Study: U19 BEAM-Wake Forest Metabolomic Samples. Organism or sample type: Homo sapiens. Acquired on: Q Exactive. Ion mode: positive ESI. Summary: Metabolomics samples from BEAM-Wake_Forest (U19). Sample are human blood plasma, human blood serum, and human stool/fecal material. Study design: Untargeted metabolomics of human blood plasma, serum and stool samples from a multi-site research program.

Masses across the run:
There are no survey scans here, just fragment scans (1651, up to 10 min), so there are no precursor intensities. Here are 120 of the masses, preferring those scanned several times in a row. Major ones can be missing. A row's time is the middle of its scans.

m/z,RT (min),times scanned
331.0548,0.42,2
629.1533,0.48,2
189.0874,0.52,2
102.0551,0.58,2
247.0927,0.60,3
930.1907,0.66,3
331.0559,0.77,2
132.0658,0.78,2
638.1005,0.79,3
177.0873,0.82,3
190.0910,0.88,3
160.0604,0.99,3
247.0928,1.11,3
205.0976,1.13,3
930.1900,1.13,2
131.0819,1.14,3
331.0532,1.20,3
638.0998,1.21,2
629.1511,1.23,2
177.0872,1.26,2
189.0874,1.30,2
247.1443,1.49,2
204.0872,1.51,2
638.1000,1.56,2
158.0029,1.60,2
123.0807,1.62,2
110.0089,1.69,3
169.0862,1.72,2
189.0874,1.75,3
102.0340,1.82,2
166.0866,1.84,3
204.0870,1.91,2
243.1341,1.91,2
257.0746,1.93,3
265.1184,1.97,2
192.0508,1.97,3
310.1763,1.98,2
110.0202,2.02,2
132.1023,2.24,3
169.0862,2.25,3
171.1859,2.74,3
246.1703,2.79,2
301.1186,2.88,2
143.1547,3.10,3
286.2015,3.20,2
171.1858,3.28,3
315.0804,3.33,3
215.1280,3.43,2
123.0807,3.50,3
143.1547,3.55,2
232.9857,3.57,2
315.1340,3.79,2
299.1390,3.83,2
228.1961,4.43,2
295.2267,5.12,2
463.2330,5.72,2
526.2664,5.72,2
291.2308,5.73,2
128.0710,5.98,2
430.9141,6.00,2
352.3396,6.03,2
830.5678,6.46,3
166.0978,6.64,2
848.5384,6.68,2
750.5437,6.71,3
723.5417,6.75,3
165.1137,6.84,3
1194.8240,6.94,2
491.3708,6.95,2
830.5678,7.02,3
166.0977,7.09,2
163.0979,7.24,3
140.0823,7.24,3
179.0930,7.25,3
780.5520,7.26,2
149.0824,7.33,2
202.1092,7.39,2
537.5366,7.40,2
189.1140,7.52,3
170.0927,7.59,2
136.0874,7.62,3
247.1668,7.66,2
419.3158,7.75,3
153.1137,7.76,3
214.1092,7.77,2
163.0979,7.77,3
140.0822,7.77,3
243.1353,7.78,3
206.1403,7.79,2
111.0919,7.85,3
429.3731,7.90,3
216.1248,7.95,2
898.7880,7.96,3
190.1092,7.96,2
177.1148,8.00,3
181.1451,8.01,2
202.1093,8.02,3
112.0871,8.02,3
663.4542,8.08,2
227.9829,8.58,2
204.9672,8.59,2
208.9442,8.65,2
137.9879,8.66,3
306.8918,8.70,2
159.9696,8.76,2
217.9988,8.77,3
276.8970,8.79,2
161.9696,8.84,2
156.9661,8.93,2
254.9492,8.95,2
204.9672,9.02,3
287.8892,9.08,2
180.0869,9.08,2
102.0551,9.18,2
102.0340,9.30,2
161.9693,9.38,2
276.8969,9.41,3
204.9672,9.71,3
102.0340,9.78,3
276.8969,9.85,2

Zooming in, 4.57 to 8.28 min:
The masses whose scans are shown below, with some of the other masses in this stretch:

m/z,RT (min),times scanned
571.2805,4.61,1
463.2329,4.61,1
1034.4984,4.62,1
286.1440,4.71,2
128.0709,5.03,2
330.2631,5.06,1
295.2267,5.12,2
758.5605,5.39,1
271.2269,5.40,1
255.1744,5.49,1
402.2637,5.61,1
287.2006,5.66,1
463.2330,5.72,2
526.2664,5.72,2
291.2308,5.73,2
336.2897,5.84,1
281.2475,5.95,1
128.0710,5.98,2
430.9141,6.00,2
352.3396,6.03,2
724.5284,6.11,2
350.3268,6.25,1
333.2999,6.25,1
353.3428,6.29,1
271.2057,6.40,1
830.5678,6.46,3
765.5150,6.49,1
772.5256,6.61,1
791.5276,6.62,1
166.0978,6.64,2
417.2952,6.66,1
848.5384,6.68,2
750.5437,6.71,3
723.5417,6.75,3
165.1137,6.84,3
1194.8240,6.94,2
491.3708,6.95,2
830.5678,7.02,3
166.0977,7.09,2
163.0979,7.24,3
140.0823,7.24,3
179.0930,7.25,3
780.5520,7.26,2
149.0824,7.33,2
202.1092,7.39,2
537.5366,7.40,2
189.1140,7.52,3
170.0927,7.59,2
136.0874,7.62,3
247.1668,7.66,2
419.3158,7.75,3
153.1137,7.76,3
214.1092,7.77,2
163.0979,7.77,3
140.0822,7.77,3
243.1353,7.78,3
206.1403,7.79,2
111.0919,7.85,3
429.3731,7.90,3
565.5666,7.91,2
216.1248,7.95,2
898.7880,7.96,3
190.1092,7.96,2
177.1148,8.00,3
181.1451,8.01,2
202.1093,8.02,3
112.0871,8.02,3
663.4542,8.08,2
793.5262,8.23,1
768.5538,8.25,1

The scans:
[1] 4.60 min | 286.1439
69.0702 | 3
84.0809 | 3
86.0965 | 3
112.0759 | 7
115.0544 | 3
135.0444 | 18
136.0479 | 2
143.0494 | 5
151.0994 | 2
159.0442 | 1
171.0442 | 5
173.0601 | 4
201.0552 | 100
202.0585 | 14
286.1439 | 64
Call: Piperine, C17H19NO3, [M+H]+, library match (level 2). SMILES O=C(C=CC=Cc1ccc2c(c1)OCO2)N1CCCCC1. (Alkaloids and derivatives).
Peaks: m/z 69.0702 C5H9+; m/z 84.0809 C5H10N+ tetrahydropyridinium (piperidine type); m/z 86.0965 C5H12N+ from *N1CCCCC1; m/z 112.0759 C6H10NO+ from *C(=O)N1CCCCC1; m/z 115.0544 C9H7+; m/z 135.0444 C8H7O2+; m/z 143.0494 C10H7O+; m/z 159.0442 C10H7O2+; m/z 171.0442 C11H7O2+; m/z 173.0601 C11H9O2+ from *C=CC=Cc1ccc2c(c1)OCO2; m/z 201.0552 C12H9O3+ from *C(=O)C=CC=Cc1ccc2c(c1)OCO2; m/z 286.1439 C17H20NO3+ precursor

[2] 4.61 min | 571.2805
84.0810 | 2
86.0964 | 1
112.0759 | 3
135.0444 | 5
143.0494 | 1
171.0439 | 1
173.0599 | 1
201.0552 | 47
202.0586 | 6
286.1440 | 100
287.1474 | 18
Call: Ion formula C34H39N2O6+; adduct and structure open. Likely class: Benzodioxoles.
Peaks: m/z 135.0444 C8H7O2+; m/z 201.0552 C12H9O3+; m/z 286.1440 C17H20NO3+

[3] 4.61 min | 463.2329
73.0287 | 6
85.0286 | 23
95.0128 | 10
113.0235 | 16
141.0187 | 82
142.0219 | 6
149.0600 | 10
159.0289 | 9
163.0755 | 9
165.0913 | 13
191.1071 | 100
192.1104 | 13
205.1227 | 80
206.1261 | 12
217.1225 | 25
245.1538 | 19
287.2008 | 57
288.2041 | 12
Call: Ion formula C25H35O8+; adduct and structure open.
Peaks: m/z 73.0287 C3H5O2+; m/z 85.0286 C4H5O2+; m/z 95.0128 C5H3O2+; m/z 113.0235 C5H5O3+; m/z 141.0187 C6H5O4+; m/z 149.0600 C9H9O2+; m/z 159.0289 C6H7O5+; m/z 163.0755 C10H11O2+; m/z 165.0913 C10H13O2+; m/z 191.1071 C12H15O2+; m/z 205.1227 C13H17O2+; m/z 217.1225 C14H17O2+; m/z 245.1538 C16H21O2+; m/z 287.2008 C19H27O2+

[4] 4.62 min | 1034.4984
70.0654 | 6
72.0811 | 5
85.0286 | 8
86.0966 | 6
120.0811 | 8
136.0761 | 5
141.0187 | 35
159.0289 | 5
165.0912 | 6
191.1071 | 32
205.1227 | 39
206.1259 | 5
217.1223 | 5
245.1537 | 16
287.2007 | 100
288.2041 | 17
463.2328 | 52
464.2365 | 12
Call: Ion C52H76NO20+, likely [2M+NH4]+ of C26H36O10; structure open. This ion alone may not settle the call.
Peaks: m/z 70.0654 C4H8N+; m/z 72.0811 C4H10N+; m/z 85.0286 C4H5O2+; m/z 86.0966 C5H12N+; m/z 120.0811 C8H10N+; m/z 136.0761 C8H10NO+; m/z 141.0187 C6H5O4+; m/z 159.0289 C6H7O5+; m/z 165.0912 C10H13O2+; m/z 191.1071 C12H15O2+; m/z 205.1227 C13H17O2+; m/z 217.1223 C14H17O2+; m/z 245.1537 C16H21O2+; m/z 287.2007 C19H27O2+; m/z 463.2328 C25H35O8+

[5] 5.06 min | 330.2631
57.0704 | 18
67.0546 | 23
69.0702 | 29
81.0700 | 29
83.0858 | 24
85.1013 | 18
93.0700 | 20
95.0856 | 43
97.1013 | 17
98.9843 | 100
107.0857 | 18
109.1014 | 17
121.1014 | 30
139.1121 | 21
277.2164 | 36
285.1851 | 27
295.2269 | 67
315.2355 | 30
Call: Ion C18H36NO4+, likely [M+NH4]+ of C18H32O4; structure open.
Peaks: m/z 57.0704 C4H9+; m/z 67.0546 C5H7+; m/z 69.0702 C5H9+; m/z 81.0700 C6H9+; m/z 83.0858 C6H11+; m/z 85.1013 C6H13+; m/z 93.0700 C7H9+; m/z 95.0856 C7H11+; m/z 97.1013 C7H13+; m/z 107.0857 C8H11+; m/z 109.1014 C8H13+; m/z 121.1014 C9H13+; m/z 139.1121 C9H15O+; m/z 277.2164 C18H29O2+ (2 H2O + NH3 lost); m/z 295.2269 C18H31O3+ (H2O + NH3 lost)

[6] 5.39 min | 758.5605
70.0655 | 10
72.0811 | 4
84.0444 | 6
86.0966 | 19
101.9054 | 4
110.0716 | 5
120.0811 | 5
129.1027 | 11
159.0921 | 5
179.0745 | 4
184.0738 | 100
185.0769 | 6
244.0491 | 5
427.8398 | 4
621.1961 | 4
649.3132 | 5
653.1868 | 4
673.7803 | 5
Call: By mass alone: 129.1027 C6H13N2O+, 86.0966 C5H12N+, 84.0444 C4H6NO+, 70.0655 C4H8N+. No formula scored well. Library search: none.

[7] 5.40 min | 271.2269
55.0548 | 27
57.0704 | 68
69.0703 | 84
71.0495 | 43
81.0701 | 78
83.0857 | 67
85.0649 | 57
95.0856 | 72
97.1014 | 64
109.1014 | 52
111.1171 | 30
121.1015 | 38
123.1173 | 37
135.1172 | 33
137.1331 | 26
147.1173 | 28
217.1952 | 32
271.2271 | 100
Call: Ion formula C16H31O3+; adduct and structure open.
Peaks: m/z 55.0548 C4H7+; m/z 57.0704 C4H9+; m/z 69.0703 C5H9+; m/z 71.0495 C4H7O+; m/z 81.0701 C6H9+; m/z 83.0857 C6H11+; m/z 85.0649 C5H9O+; m/z 95.0856 C7H11+; m/z 97.1014 C7H13+; m/z 109.1014 C8H13+; m/z 111.1171 C8H15+; m/z 121.1015 C9H13+; m/z 123.1173 C9H15+; m/z 135.1172 C10H15+; m/z 137.1331 C10H17+; m/z 147.1173 C11H15+; m/z 217.1952 C16H25+ (3 H2O lost); m/z 271.2271 C16H31O3+ precursor

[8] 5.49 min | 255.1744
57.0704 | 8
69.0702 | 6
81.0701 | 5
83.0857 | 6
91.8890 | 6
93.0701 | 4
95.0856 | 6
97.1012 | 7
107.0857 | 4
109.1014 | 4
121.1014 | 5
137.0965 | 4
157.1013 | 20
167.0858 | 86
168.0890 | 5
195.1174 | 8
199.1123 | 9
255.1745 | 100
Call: Ion formula C18H23O+; adduct and structure open.
Peaks: m/z 57.0704 C4H9+; m/z 69.0702 C5H9+; m/z 81.0701 C6H9+; m/z 83.0857 C6H11+; m/z 93.0701 C7H9+; m/z 95.0856 C7H11+; m/z 97.1012 C7H13+; m/z 107.0857 C8H11+; m/z 109.1014 C8H13+; m/z 121.1014 C9H13+; m/z 137.0965 C9H13O+; m/z 157.1013 C12H13+ (C6H10O lost); m/z 167.0858 C13H11+ (C5H12O lost); m/z 195.1174 C15H15+ (C3H8O lost); m/z 199.1123 C14H15O+ (C4H8 lost); m/z 255.1745 C18H23O+ precursor

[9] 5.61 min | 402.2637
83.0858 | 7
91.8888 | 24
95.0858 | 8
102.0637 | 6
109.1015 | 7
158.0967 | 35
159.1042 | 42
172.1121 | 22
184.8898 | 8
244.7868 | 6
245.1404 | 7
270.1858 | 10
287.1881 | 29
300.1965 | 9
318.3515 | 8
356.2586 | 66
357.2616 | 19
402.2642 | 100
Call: Ion C24H36NO4+, likely [M+H]+ of C24H35NO4; structure open.
Peaks: m/z 83.0858 C6H11+; m/z 95.0858 C7H11+; m/z 109.1015 C8H13+; m/z 158.0967 C11H12N+; m/z 159.1042 C11H13N+•; m/z 172.1121 C12H14N+; m/z 270.1858 C18H24NO+; m/z 287.1881 C18H25NO2+•; m/z 300.1965 C19H26NO2+; m/z 356.2586 C23H34NO2+ (CH2O2 lost); m/z 402.2642 C24H36NO4+ precursor

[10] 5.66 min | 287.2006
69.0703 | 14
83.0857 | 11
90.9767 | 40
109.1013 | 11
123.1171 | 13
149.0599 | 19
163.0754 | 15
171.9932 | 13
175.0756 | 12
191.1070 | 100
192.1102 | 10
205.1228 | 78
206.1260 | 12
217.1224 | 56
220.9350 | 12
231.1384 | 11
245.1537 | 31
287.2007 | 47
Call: Ion formula probably C19H27O2+. The call may need more than this one scan.
Peaks: m/z 69.0703 C5H9+; m/z 83.0857 C6H11+; m/z 109.1013 C8H13+; m/z 123.1171 C9H15+; m/z 149.0599 C9H9O2+; m/z 163.0754 C10H11O2+; m/z 175.0756 C11H11O2+; m/z 191.1070 C12H15O2+ (C7H12 lost); m/z 205.1228 C13H17O2+ (C6H10 lost); m/z 217.1224 C14H17O2+ (C5H10 lost); m/z 231.1384 C15H19O2+ (C4H8 lost); m/z 245.1537 C16H21O2+ (C3H6 lost); m/z 287.2007 C19H27O2+ precursor

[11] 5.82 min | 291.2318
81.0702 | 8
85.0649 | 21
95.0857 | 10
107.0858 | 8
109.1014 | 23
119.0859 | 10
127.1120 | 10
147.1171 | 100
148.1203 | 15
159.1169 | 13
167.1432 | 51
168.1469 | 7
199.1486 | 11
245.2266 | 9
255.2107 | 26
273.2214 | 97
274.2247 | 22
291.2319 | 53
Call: Ion formula C19H31O2+; adduct and structure open.
Peaks: m/z 81.0702 C6H9+; m/z 85.0649 C5H9O+; m/z 95.0857 C7H11+; m/z 107.0858 C8H11+; m/z 109.1014 C8H13+; m/z 119.0859 C9H11+; m/z 127.1120 C8H15O+; m/z 147.1171 C11H15+; m/z 159.1169 C12H15+; m/z 167.1432 C11H19O+; m/z 245.2266 C18H29+ (CH2O2 lost); m/z 255.2107 C19H27+ (2 H2O lost); m/z 273.2214 C19H29O+ (H2O lost); m/z 291.2319 C19H31O2+ precursor

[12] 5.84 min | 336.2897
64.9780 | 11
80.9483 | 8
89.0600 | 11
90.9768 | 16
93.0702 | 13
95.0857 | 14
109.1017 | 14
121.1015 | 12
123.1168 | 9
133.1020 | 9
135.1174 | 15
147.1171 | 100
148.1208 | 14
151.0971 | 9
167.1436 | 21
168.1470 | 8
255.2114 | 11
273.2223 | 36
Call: Ion C21H38NO2+, likely [M+NH4]+ of C21H34O2; structure open.
Peaks: m/z 93.0702 C7H9+; m/z 95.0857 C7H11+; m/z 109.1017 C8H13+; m/z 121.1015 C9H13+; m/z 123.1168 C9H15+; m/z 133.1020 C10H13+; m/z 135.1174 C10H15+; m/z 147.1171 C11H15+; m/z 167.1436 C11H19O+; m/z 255.2114 C19H27+; m/z 273.2223 C19H29O+

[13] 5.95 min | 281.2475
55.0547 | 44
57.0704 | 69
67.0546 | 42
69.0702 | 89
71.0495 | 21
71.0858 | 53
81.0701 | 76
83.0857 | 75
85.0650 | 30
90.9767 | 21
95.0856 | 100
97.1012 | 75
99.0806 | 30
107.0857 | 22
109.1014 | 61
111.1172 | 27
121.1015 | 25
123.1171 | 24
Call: Ion formula C18H33O2+; adduct and structure open. Likely class: Fatty Acyls.
Peaks: m/z 55.0547 C4H7+; m/z 57.0704 C4H9+; m/z 67.0546 C5H7+; m/z 69.0702 C5H9+; m/z 71.0495 C4H7O+; m/z 71.0858 C5H11+; m/z 81.0701 C6H9+; m/z 83.0857 C6H11+; m/z 85.0650 C5H9O+; m/z 95.0856 C7H11+; m/z 97.1012 C7H13+; m/z 99.0806 C6H11O+; m/z 107.0857 C8H11+; m/z 109.1014 C8H13+; m/z 111.1172 C8H15+; m/z 121.1015 C9H13+; m/z 123.1171 C9H15+

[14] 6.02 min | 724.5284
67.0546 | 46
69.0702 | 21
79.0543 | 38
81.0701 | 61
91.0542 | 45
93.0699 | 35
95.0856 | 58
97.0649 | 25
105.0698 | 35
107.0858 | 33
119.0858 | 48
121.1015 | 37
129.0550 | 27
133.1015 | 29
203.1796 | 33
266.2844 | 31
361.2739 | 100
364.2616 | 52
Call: Ion formula C41H75NO7P+; adduct and structure open. Likely class: Glycerophospholipids.
Peaks: m/z 67.0546 C5H7+; m/z 69.0702 C5H9+; m/z 79.0543 C6H7+; m/z 81.0701 C6H9+; m/z 91.0542 C7H7+; m/z 93.0699 C7H9+; m/z 95.0856 C7H11+; m/z 97.0649 C6H9O+; m/z 105.0698 C8H9+; m/z 107.0858 C8H11+; m/z 119.0858 C9H11+; m/z 121.1015 C9H13+; m/z 129.0550 C6H9O3+; m/z 133.1015 C10H13+; m/z 203.1796 C15H23+; m/z 266.2844 C18H36N+; m/z 361.2739 C23H37O3+; m/z 364.2616 C18H39NO4P+

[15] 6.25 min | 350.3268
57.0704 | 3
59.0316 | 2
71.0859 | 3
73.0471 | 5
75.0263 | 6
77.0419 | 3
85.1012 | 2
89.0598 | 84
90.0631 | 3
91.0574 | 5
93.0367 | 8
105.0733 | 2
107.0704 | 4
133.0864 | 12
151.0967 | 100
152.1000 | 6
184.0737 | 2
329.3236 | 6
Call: Ion C19H44NO4+, likely [M+NH4]+ of C19H40O4; structure open. Likely class: Organooxygen compounds.
Structure candidates for C19H40O4 [M+NH4]+, most likely first: 50% 2-[2-(2-tridecoxyethoxy)ethoxy]ethanol, CCCCCCCCCCCCCOCCOCCOCCO; 9% 2-[2-(2-tridecan-2-yloxyethoxy)ethoxy]ethanol, CCCCCCCCCCCC(C)OCCOCCOCCO; 41% not listed
Peaks: m/z 107.0704 C4H11O3+; m/z 151.0967 C6H15O4+

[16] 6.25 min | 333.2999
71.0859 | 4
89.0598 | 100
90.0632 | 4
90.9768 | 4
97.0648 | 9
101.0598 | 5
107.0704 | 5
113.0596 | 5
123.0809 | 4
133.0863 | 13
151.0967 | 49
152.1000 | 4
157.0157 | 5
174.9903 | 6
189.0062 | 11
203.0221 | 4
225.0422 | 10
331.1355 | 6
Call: Elutes with scan 15, and together they fit one molecule, C19H40O4, as [M+NH4]+ there and [M+H]+ here. [M+H]+ of C19H40O4; a weak lead is 2-[2-(2-tridecoxyethoxy)ethoxy]ethanol, CCCCCCCCCCCCCOCCOCCOCCO or something close to it. Likely class: Organooxygen compounds.
Peaks: m/z 97.0648 C6H9O+; m/z 101.0598 C5H9O2+; m/z 107.0704 C4H11O3+; m/z 113.0596 C6H9O2+; m/z 123.0809 C8H11O+; m/z 151.0967 C6H15O4+

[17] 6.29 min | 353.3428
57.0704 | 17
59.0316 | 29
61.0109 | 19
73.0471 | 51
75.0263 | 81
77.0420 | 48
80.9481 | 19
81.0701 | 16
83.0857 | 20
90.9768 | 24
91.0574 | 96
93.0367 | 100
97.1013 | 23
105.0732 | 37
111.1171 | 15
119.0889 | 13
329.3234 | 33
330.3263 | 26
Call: By mass alone: 111.1171 C8H15+, 97.1013 C7H13+, 83.0857 C6H11+, 81.0701 C6H9+, 57.0704 C4H9+. No formula scored well. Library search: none.

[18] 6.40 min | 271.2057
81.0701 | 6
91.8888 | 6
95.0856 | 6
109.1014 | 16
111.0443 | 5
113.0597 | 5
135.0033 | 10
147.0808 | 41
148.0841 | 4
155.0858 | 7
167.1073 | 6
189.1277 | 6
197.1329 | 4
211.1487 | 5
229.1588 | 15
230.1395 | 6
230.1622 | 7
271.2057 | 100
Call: Ion formula probably C19H27O+.
Peaks: m/z 81.0701 C6H9+; m/z 95.0856 C7H11+; m/z 109.1014 C8H13+; m/z 147.0808 C10H11O+; m/z 155.0858 C12H11+; m/z 189.1277 C13H17O+ (C6H10 lost); m/z 197.1329 C15H17+ (C4H10O lost); m/z 211.1487 C16H19+ (C3H8O lost); m/z 229.1588 C16H21O+ (C3H6 lost); m/z 271.2057 C19H27O+ precursor

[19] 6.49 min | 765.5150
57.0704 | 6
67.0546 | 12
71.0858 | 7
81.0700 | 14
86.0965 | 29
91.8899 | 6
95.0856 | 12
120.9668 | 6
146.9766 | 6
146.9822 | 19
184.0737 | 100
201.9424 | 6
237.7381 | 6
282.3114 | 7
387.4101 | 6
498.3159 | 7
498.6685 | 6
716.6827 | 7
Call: By mass alone: 95.0856 C7H11+, 86.0965 C5H12N+, 81.0700 C6H9+, 71.0858 C5H11+, 67.0546 C5H7+, 57.0704 C4H9+. No formula scored well. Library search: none.

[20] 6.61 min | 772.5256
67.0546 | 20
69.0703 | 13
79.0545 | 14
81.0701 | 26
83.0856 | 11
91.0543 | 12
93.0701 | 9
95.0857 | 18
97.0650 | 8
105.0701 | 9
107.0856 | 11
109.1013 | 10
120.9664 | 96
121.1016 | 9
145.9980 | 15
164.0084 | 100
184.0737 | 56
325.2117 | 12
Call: Probably PE O-38:6, C43H76NO7P, as [M+Na]+. This ion alone may not settle the call.
Peaks: m/z 67.0546 C5H7+; m/z 69.0703 C5H9+; m/z 79.0545 C6H7+; m/z 81.0701 C6H9+; m/z 83.0856 C6H11+; m/z 91.0543 C7H7+; m/z 93.0701 C7H9+; m/z 95.0857 C7H11+; m/z 97.0650 C6H9O+; m/z 105.0701 C8H9+; m/z 107.0856 C8H11+; m/z 109.1013 C8H13+; m/z 121.1016 C9H13+; m/z 145.9980 C2H6NNaO3P+; m/z 164.0084 C2H8NNaO4P+

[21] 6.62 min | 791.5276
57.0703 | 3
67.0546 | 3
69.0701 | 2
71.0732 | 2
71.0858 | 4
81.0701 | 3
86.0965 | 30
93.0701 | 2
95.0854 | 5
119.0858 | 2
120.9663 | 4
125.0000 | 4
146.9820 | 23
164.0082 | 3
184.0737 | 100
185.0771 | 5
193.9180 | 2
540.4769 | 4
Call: By mass alone: 95.0854 C7H11+, 86.0965 C5H12N+. No formula scored well. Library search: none.

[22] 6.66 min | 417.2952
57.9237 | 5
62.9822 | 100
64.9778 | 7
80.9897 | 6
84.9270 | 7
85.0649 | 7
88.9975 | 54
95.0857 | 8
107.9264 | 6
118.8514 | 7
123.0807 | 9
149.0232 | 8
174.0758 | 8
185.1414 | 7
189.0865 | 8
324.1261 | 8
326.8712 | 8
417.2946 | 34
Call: By mass alone: 149.0232 C8H5O3+, 123.0807 C8H11O+, 95.0857 C7H11+, 85.0649 C5H9O+. No formula scored well. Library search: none.

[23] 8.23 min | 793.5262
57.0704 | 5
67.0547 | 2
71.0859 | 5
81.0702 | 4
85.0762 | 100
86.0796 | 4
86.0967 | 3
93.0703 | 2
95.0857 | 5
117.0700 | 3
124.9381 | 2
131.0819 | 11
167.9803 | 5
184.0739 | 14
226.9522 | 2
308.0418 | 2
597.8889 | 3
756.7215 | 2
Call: By mass alone: 131.0819 C5H11N2O2+, 95.0857 C7H11+, 85.0762 C4H9N2+, 71.0859 C5H11+. No formula scored well. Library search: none.

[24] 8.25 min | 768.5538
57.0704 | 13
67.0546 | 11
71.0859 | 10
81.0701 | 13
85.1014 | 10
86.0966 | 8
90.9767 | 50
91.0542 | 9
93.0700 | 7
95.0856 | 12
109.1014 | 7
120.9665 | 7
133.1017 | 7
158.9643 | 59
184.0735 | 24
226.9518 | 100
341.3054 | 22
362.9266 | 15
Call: By mass alone: 133.1017 C10H13+, 109.1014 C8H13+, 95.0856 C7H11+, 93.0700 C7H9+, 91.0542 C7H7+, 86.0966 C5H12N+, 85.1014 C6H13+, 81.0701 C6H9+, 71.0859 C5H11+, 67.0546 C5H7+, 57.0704 C4H9+. No formula scored well. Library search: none.

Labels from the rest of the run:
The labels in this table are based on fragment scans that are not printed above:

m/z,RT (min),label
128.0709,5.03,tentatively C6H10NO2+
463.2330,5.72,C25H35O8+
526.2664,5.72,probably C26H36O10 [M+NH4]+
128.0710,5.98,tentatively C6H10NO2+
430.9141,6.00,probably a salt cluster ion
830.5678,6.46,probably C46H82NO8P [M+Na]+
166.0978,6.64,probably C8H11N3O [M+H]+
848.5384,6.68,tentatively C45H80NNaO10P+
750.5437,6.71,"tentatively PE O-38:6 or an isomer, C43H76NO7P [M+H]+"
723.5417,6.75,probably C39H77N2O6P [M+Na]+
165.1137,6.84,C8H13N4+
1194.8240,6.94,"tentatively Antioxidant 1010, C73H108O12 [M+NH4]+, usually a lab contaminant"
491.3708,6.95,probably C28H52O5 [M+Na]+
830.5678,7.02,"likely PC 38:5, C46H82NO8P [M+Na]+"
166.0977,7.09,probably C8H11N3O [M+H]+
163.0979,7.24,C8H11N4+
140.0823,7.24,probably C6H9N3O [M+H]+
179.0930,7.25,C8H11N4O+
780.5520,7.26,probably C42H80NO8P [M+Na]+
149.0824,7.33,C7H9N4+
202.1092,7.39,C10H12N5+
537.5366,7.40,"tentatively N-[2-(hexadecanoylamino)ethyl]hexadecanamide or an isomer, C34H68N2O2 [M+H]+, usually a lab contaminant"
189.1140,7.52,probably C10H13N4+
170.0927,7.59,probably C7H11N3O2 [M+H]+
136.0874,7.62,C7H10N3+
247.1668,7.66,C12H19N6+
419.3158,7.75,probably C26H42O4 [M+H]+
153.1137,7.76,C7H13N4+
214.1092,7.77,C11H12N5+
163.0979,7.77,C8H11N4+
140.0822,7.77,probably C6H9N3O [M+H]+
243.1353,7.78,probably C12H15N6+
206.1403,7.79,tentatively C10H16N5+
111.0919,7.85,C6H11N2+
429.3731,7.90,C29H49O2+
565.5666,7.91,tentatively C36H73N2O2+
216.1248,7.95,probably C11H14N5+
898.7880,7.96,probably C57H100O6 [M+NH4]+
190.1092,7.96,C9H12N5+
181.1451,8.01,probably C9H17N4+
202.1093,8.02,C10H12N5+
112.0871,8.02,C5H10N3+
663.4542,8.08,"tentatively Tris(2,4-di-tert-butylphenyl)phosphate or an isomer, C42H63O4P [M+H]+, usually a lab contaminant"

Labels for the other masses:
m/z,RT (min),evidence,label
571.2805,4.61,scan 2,C34H39N2O6+
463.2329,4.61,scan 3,C25H35O8+
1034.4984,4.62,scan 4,probably C26H36O10 [2M+NH4]+
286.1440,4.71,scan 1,"putatively Piperine, C17H19NO3 [M+H]+"
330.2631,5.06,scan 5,probably C18H32O4 [M+NH4]+
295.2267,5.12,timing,probably [M+H-H2O]+ of the molecule that gives 330.2631 (C18H32O4)
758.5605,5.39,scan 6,unknown
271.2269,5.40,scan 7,C16H31O3+
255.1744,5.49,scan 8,C18H23O+
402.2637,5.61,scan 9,probably C24H35NO4 [M+H]+
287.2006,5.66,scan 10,tentatively C19H27O2+
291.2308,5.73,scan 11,C19H31O2+
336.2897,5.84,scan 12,probably C21H34O2 [M+NH4]+
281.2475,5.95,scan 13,C18H33O2+
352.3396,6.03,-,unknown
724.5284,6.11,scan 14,C41H75NO7P+
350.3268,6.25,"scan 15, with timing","probably [M+NH4]+ of the molecule that gives 333.2999 (tentatively 2-[2-(2-tridecoxyethoxy)ethoxy]ethanol or an isomer), usually a lab contaminant"
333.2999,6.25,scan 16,"tentatively 2-[2-(2-tridecoxyethoxy)ethoxy]ethanol or an isomer, C19H40O4 [M+H]+, usually a lab contaminant"
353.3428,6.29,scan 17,unknown
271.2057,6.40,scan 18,tentatively C19H27O+
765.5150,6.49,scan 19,unknown
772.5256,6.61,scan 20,"likely PE O-38:6, C43H76NO7P [M+Na]+"
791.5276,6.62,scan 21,unknown
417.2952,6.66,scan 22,unknown
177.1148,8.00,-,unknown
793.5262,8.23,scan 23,unknown
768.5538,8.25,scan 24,unknown

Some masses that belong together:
- At 5.06 min, 2 masses probably come from one molecule, C18H32O4: 330.2631 [M+NH4]+ and 295.2267 [M+H-H2O]+.
- At 6.25 min, 2 masses probably come from one molecule, tentatively 2-[2-(2-tridecoxyethoxy)ethoxy]ethanol or an isomer (C19H40O4), usually a lab contaminant: 333.2999 [M+H]+ and 350.3268 [M+NH4]+.